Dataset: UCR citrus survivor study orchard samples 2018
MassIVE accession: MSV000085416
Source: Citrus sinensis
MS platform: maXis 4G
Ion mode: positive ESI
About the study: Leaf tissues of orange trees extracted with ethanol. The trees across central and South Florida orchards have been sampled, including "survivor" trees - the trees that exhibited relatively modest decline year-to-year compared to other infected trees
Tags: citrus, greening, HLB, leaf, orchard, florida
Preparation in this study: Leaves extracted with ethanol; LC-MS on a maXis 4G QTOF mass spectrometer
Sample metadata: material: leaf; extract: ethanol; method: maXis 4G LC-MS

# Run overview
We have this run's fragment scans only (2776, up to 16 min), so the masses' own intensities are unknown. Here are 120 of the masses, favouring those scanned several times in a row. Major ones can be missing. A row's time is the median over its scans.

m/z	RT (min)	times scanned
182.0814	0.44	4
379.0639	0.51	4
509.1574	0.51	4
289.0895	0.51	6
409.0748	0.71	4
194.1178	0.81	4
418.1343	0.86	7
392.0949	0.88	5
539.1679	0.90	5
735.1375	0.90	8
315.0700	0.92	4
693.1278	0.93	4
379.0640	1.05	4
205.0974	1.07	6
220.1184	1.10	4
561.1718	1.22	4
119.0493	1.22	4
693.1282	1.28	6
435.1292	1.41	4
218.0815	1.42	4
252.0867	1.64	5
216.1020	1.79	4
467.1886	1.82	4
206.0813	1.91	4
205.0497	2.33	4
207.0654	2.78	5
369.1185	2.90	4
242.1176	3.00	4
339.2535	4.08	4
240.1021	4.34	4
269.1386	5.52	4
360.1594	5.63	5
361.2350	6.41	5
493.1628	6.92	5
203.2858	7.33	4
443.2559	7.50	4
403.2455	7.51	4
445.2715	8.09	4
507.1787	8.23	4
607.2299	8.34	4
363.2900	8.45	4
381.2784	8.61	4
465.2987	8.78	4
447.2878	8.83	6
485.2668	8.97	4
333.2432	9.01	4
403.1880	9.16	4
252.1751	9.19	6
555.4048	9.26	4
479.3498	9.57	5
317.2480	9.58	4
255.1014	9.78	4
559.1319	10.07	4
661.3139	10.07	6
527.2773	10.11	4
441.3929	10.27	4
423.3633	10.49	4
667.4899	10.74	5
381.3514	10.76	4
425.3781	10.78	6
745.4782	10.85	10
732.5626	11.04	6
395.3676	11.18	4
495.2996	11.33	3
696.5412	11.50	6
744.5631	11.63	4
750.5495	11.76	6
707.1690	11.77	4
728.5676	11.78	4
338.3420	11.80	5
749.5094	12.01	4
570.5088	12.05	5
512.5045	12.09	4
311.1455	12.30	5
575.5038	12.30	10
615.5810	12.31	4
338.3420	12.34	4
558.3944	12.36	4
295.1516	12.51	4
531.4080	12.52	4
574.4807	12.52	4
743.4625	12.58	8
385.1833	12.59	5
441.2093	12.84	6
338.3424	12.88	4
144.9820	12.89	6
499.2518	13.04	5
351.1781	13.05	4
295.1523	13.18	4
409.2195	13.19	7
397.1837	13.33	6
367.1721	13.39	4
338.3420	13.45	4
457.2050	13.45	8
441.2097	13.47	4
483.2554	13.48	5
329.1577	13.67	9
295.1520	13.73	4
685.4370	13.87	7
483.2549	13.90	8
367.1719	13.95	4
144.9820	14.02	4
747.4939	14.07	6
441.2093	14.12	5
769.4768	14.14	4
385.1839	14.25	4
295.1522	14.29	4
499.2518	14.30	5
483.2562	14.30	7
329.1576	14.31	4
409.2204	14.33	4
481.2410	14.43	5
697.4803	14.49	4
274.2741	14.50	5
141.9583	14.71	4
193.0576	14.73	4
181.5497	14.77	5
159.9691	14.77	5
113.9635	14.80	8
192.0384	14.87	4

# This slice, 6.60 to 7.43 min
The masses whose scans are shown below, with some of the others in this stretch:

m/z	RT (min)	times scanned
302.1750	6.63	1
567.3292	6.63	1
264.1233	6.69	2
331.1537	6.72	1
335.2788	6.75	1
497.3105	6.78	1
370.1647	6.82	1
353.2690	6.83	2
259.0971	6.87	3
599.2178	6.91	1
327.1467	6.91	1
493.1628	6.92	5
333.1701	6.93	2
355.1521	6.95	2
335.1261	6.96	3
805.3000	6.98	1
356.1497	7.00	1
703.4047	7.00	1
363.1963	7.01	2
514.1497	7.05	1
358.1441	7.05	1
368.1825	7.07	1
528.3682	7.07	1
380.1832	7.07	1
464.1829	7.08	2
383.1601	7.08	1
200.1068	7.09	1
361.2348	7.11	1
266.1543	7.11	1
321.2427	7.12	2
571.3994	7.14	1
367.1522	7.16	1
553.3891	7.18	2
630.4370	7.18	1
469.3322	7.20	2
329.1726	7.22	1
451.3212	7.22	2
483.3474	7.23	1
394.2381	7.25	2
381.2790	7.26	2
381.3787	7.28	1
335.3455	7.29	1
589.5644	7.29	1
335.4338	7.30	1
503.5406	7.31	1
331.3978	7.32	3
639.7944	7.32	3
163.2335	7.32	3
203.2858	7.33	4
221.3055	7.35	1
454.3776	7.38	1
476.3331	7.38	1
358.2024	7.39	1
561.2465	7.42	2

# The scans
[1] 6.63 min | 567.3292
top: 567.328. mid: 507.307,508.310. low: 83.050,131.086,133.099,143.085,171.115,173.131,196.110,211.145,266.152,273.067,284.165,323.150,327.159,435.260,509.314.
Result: Ion formula C32H48NaO7+; adduct and structure open. Estimated probability 0.99.
Peaks: 131.086 C10H11+; 143.085 C11H11+; 323.150 C17H23O6+; 327.159 C20H23O4+; 507.307 C30H44NaO5+ (loss of C2H4O2); 567.328 C32H48NaO7+ (precursor)

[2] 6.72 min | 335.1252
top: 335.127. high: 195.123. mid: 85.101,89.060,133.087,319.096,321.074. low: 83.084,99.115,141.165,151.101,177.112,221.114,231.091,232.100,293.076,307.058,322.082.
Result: Tentative composition C19H20NaO4+. This ion alone may not settle the call.

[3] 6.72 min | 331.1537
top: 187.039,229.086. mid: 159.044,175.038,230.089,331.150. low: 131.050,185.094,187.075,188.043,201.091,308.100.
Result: Ion C19H23O5+, likely [M+H]+ of C19H22O5; structure open. Estimated probability 0.99.
Chance of each structure for C19H22O5 [M+H]+: columbianetin isovalerate, CC(C)CC(=O)OC(C)(C)C1Cc2c(ccc3ccc(=O)oc23)O1 22%; CCC(C)C(=O)OC(C)(C)C1Cc2c(ccc3ccc(=O)oc23)O1 8%; something else 70%
Peaks: 131.050 C9H7O+; 159.044 C10H7O2+; 187.039 C11H7O3+; 187.075 C12H11O2+; 229.086 C14H13O3+; 331.150 C19H23O5+ (precursor)

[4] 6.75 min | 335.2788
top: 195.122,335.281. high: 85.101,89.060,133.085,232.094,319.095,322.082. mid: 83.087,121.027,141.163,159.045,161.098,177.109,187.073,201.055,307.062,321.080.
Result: Low-mass fragments fit 141.163 C10H21+, 85.101 C6H13+.

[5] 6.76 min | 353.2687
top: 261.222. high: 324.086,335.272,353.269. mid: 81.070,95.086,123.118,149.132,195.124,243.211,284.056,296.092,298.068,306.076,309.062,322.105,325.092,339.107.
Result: Ion formula C21H37O4+; adduct and structure open.

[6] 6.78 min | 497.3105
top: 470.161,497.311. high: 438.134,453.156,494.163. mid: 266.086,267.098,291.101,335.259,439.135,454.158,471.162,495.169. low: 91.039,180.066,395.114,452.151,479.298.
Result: Tentative composition C27H45O8+. Some main peaks are unassigned, so the spectrum may be mixed.

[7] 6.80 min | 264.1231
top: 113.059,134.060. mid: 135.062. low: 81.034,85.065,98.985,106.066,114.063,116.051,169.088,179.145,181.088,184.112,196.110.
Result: Ion C14H18NO4+, likely [M+H]+ of C14H17NO4; structure open. Estimated probability 0.95.
Peaks: 85.065 C5H9O+; 113.059 C6H9O2+; 134.060 C8H8NO+

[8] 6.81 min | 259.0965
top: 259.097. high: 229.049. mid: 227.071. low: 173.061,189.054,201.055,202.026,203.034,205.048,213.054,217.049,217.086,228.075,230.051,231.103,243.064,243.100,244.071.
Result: Ion C15H15O4+, likely [M+H]+ of C15H14O4; structure open. Estimated probability 0.90. Likely class: Coumarins and derivatives.
Chance of each structure for C15H14O4 [M+H]+: Xanthoxyletin, COc1c2c(cc3oc(=O)ccc13)OC(C)(C)C=C2 24%; 5-Methoxyseselin, COc1cc2c(c3oc(=O)ccc13)C=CC(C)(C)O2 7%; something else 69%
Peaks: 189.054 C11H9O3+ (loss of C4H6O); 201.055 C12H9O3+ (loss of C3H6O); 203.034 C11H7O4+ (loss of C4H8); 205.048 C11H9O4+ (loss of C4H6); 213.054 C13H9O3+ (loss of C2H6O); 217.049 C12H9O4+ (loss of C3H6); 217.086 C13H13O3+ (loss of C2H2O); 229.049 C13H9O4+ (loss of C2H6); 243.064 C14H11O4+ (loss of CH4); 259.097 C15H15O4+ (precursor)

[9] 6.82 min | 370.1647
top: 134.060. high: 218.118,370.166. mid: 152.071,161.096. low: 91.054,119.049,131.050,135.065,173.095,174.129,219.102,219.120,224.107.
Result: Ion formula C21H24NO5+; adduct and structure open. Estimated probability 0.99.
Peaks: 119.049 C8H7O+; 134.060 C8H8NO+; 161.096 C11H13O+; 218.118 C13H16NO2+; 219.102 C13H15O3+; 370.166 C21H24NO5+ (precursor)

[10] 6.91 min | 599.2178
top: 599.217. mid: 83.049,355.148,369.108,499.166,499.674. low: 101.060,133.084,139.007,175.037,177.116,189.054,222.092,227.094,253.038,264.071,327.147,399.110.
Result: Low-mass fragments fit 101.060 C5H9O2+, 83.049 C5H7O+.

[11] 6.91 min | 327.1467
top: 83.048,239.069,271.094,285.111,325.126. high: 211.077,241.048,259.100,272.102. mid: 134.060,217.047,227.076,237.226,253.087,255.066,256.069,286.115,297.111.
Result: Unknown.

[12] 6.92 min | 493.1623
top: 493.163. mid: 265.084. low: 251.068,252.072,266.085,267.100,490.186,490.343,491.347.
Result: Ion C29H26NaO6+, likely [M+Na]+ of C29H26O6; structure open. Estimated probability 0.80. Likely class: Coumarins and derivatives.
Peaks: 251.068 C14H12NaO3+; 265.084 C15H14NaO3+; 267.100 C15H16NaO3+; 493.163 C29H26NaO6+ (precursor)

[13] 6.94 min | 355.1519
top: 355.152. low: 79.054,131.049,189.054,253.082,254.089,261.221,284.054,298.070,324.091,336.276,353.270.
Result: Tentative composition C19H24NaO5+. Estimated probability 0.51.
Peaks: 79.054 C6H7+; 131.049 C9H7O+; 189.054 C11H9O3+; 253.082 C14H14NaO3+; 355.152 C19H24NaO5+ (precursor)

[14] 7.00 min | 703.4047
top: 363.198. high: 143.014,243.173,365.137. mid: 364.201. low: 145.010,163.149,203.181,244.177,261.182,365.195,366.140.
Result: Tentative composition C38H64NaO6S2+. Estimated probability 0.65.
Peaks: 143.014 C4H8NaO2S+; 243.173 C15H24NaO+

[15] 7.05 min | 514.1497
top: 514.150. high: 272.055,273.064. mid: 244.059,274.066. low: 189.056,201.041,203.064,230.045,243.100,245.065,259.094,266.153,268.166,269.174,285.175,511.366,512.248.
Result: Tentative composition C29H24NO8+. Estimated probability 0.61.
Chance of each structure for C29H23NO8 [M+H]+: COc1ccc2ccc(=O)oc2c1C=CC1(C)COc2c(ccc3c(=O)c4c(O)cc(O)cc4n(C)c23)O1 (in silico) 12%; something else 88%
Peaks: 201.041 C11H7NO3+•; 230.045 C12H8NO4+; 243.100 C15H15O3+; 244.059 C10H12O7+•; 245.065 C10H13O7+; 272.055 C14H10NO5+; 273.064 C14H11NO5+•; 514.150 C29H24NO8+ (precursor)

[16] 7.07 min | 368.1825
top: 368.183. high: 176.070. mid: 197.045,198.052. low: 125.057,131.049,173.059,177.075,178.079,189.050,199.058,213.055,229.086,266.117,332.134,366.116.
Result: Ion C20H27NNaO4+, likely [M+Na]+ of C20H27NO4; structure open. Estimated probability 0.76.
Peaks: 131.049 C9H7O+; 176.070 C10H10NO2+; 197.045 C10H8NNaO2+•; 198.052 C10H9NNaO2+; 266.117 C17H16NO2+; 368.183 C20H27NNaO4+ (precursor)

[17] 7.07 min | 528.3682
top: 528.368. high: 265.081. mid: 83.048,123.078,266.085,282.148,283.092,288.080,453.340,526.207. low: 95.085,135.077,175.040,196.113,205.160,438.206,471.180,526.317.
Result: Tentative composition C32H50NO5+. This scan alone may not settle the call.

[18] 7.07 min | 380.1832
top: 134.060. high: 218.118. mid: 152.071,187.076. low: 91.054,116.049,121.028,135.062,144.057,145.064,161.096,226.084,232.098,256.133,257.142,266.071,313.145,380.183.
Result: Ion C21H27NNaO4+, likely [M+Na]+ of C21H27NO4; structure open. Estimated probability 0.88.
Chance of each structure for C21H27NO4 [M+Na]+: C=C(C)C(Cc1c(OC)c2ccccc2n(C)c1=O)OC(=O)CC(C)C (in silico) 9%; CCCCC(=O)OC1C=CC23CCN(C)c4ccc(OC)c(c42)OC3C1 8%; something else 83%
Peaks: 116.049 C8H6N+; 134.060 C8H8NO+; 145.064 C10H9O+; 152.071 C8H10NO2+; 161.096 C11H13O+; 187.076 C12H11O2+; 218.118 C13H16NO2+; 256.133 C16H18NO2+; 380.183 C21H27NNaO4+ (precursor)

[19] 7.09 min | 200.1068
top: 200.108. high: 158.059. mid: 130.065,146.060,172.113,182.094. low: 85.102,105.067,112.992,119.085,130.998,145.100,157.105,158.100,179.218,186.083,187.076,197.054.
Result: Mass differences fit C3H6 to 158.059. Tentative formulas, best first: C13H14NO+, score 0.90. The first would be C13H13NO as [M+H]+. If C13H14NO+: fragment formulas: 158.059 C10H8NO+, 146.060 C9H8NO+, 130.065 C9H8N+, 119.085 C9H11+.

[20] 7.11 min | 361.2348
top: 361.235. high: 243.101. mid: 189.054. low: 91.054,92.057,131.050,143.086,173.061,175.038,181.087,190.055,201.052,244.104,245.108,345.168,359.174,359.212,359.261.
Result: Tentative composition C20H34NaO4+. This scan alone may not settle the call.

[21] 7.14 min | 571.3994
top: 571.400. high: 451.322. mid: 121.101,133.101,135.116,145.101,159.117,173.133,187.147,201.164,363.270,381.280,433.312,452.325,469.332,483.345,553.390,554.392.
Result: Ion formula C35H55O6+; adduct and structure open. Estimated probability 0.99.
Peaks: 121.101 C9H13+; 133.101 C10H13+; 135.116 C10H15+; 145.101 C11H13+; 159.117 C12H15+; 173.133 C13H17+; 187.147 C14H19+; 201.164 C15H21+; 363.270 C26H35O+; 381.280 C26H37O2+; 451.322 C30H43O3+; 469.332 C30H45O4+; 483.345 C31H47O4+ (loss of C4H8O2); 553.390 C35H53O5+ (loss of H2O); 571.400 C35H55O6+ (precursor)

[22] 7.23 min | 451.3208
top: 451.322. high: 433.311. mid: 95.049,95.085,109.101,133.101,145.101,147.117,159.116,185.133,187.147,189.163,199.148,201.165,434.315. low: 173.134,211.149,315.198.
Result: Ion formula C30H43O3+; adduct and structure open. Estimated probability 1.00.
Peaks: 95.049 C6H7O+; 95.085 C7H11+; 109.101 C8H13+; 133.101 C10H13+; 145.101 C11H13+; 147.117 C11H15+; 187.147 C14H19+; 189.163 C14H21+; 199.148 C15H19+; 433.311 C30H41O2+ (loss of H2O); 451.322 C30H43O3+ (precursor)

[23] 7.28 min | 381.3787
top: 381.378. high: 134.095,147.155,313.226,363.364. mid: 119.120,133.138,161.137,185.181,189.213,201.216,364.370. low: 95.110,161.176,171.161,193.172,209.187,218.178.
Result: Low-mass fragments fit 161.176 C7H21N4+, 134.095 C9H12N+.

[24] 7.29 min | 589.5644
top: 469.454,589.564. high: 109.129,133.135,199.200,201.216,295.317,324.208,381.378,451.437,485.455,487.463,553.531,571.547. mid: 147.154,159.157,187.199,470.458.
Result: Unassigned.

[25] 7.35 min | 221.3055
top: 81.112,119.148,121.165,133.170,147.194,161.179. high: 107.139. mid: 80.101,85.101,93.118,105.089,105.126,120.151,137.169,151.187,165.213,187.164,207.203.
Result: Unassigned.

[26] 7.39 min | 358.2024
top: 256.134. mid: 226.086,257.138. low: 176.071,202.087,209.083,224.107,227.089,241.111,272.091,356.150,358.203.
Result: Ion formula C21H28NO4+; adduct and structure open. Estimated probability 0.99.
Peaks: 224.107 C15H14NO+; 226.086 C14H12NO2+; 256.134 C16H18NO2+; 358.203 C21H28NO4+ (precursor)

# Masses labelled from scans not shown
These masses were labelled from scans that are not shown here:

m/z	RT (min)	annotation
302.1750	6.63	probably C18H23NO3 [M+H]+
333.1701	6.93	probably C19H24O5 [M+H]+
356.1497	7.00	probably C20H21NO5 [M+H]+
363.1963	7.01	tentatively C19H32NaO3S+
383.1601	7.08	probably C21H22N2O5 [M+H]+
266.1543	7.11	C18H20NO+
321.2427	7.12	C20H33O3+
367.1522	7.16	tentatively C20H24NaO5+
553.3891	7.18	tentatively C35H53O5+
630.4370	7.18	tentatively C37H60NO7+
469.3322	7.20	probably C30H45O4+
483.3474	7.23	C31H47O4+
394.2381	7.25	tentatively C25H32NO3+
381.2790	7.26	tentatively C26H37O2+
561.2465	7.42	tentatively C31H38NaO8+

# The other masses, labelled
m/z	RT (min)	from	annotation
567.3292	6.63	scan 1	C32H48NaO7+
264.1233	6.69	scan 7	probably C14H17NO4 [M+H]+
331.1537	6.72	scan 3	probably C19H22O5 [M+H]+
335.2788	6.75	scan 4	unknown
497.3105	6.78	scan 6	tentatively C27H45O8+ (the spectrum may be mixed)
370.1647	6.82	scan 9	C21H24NO5+
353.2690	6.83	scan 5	probably C21H37O4+
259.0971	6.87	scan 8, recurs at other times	probably C15H14O4 [M+H]+ (perhaps background, or a peak's tail)
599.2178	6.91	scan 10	unknown
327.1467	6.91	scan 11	unknown
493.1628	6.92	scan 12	probably C29H26O6 [M+Na]+
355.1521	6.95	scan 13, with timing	probably [M+Na]+ of the molecule that gives 333.1701 (C19H24O5)
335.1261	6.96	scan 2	tentatively C19H20NaO4+
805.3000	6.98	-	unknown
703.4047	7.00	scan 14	tentatively C38H64NaO6S2+
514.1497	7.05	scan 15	tentatively C29H24NO8+
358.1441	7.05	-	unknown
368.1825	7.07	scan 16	probably C20H27NO4 [M+Na]+
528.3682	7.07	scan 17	tentatively C32H50NO5+
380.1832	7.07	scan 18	probably C21H27NO4 [M+Na]+
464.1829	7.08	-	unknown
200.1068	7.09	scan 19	unknown
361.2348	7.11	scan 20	tentatively C20H34NaO4+
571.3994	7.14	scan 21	C35H55O6+
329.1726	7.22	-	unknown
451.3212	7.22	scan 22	C30H43O3+
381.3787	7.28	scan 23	unknown
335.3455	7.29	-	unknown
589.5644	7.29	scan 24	unknown
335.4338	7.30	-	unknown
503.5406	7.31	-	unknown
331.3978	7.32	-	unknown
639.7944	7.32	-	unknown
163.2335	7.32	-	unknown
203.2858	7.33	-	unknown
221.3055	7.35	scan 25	unknown
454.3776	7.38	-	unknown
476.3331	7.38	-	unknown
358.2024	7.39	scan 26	C21H28NO4+

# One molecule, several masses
- At 6.93 min, 2 masses probably come from one molecule, C19H24O5: 333.1701 [M+H]+ and 355.1521 [M+Na]+.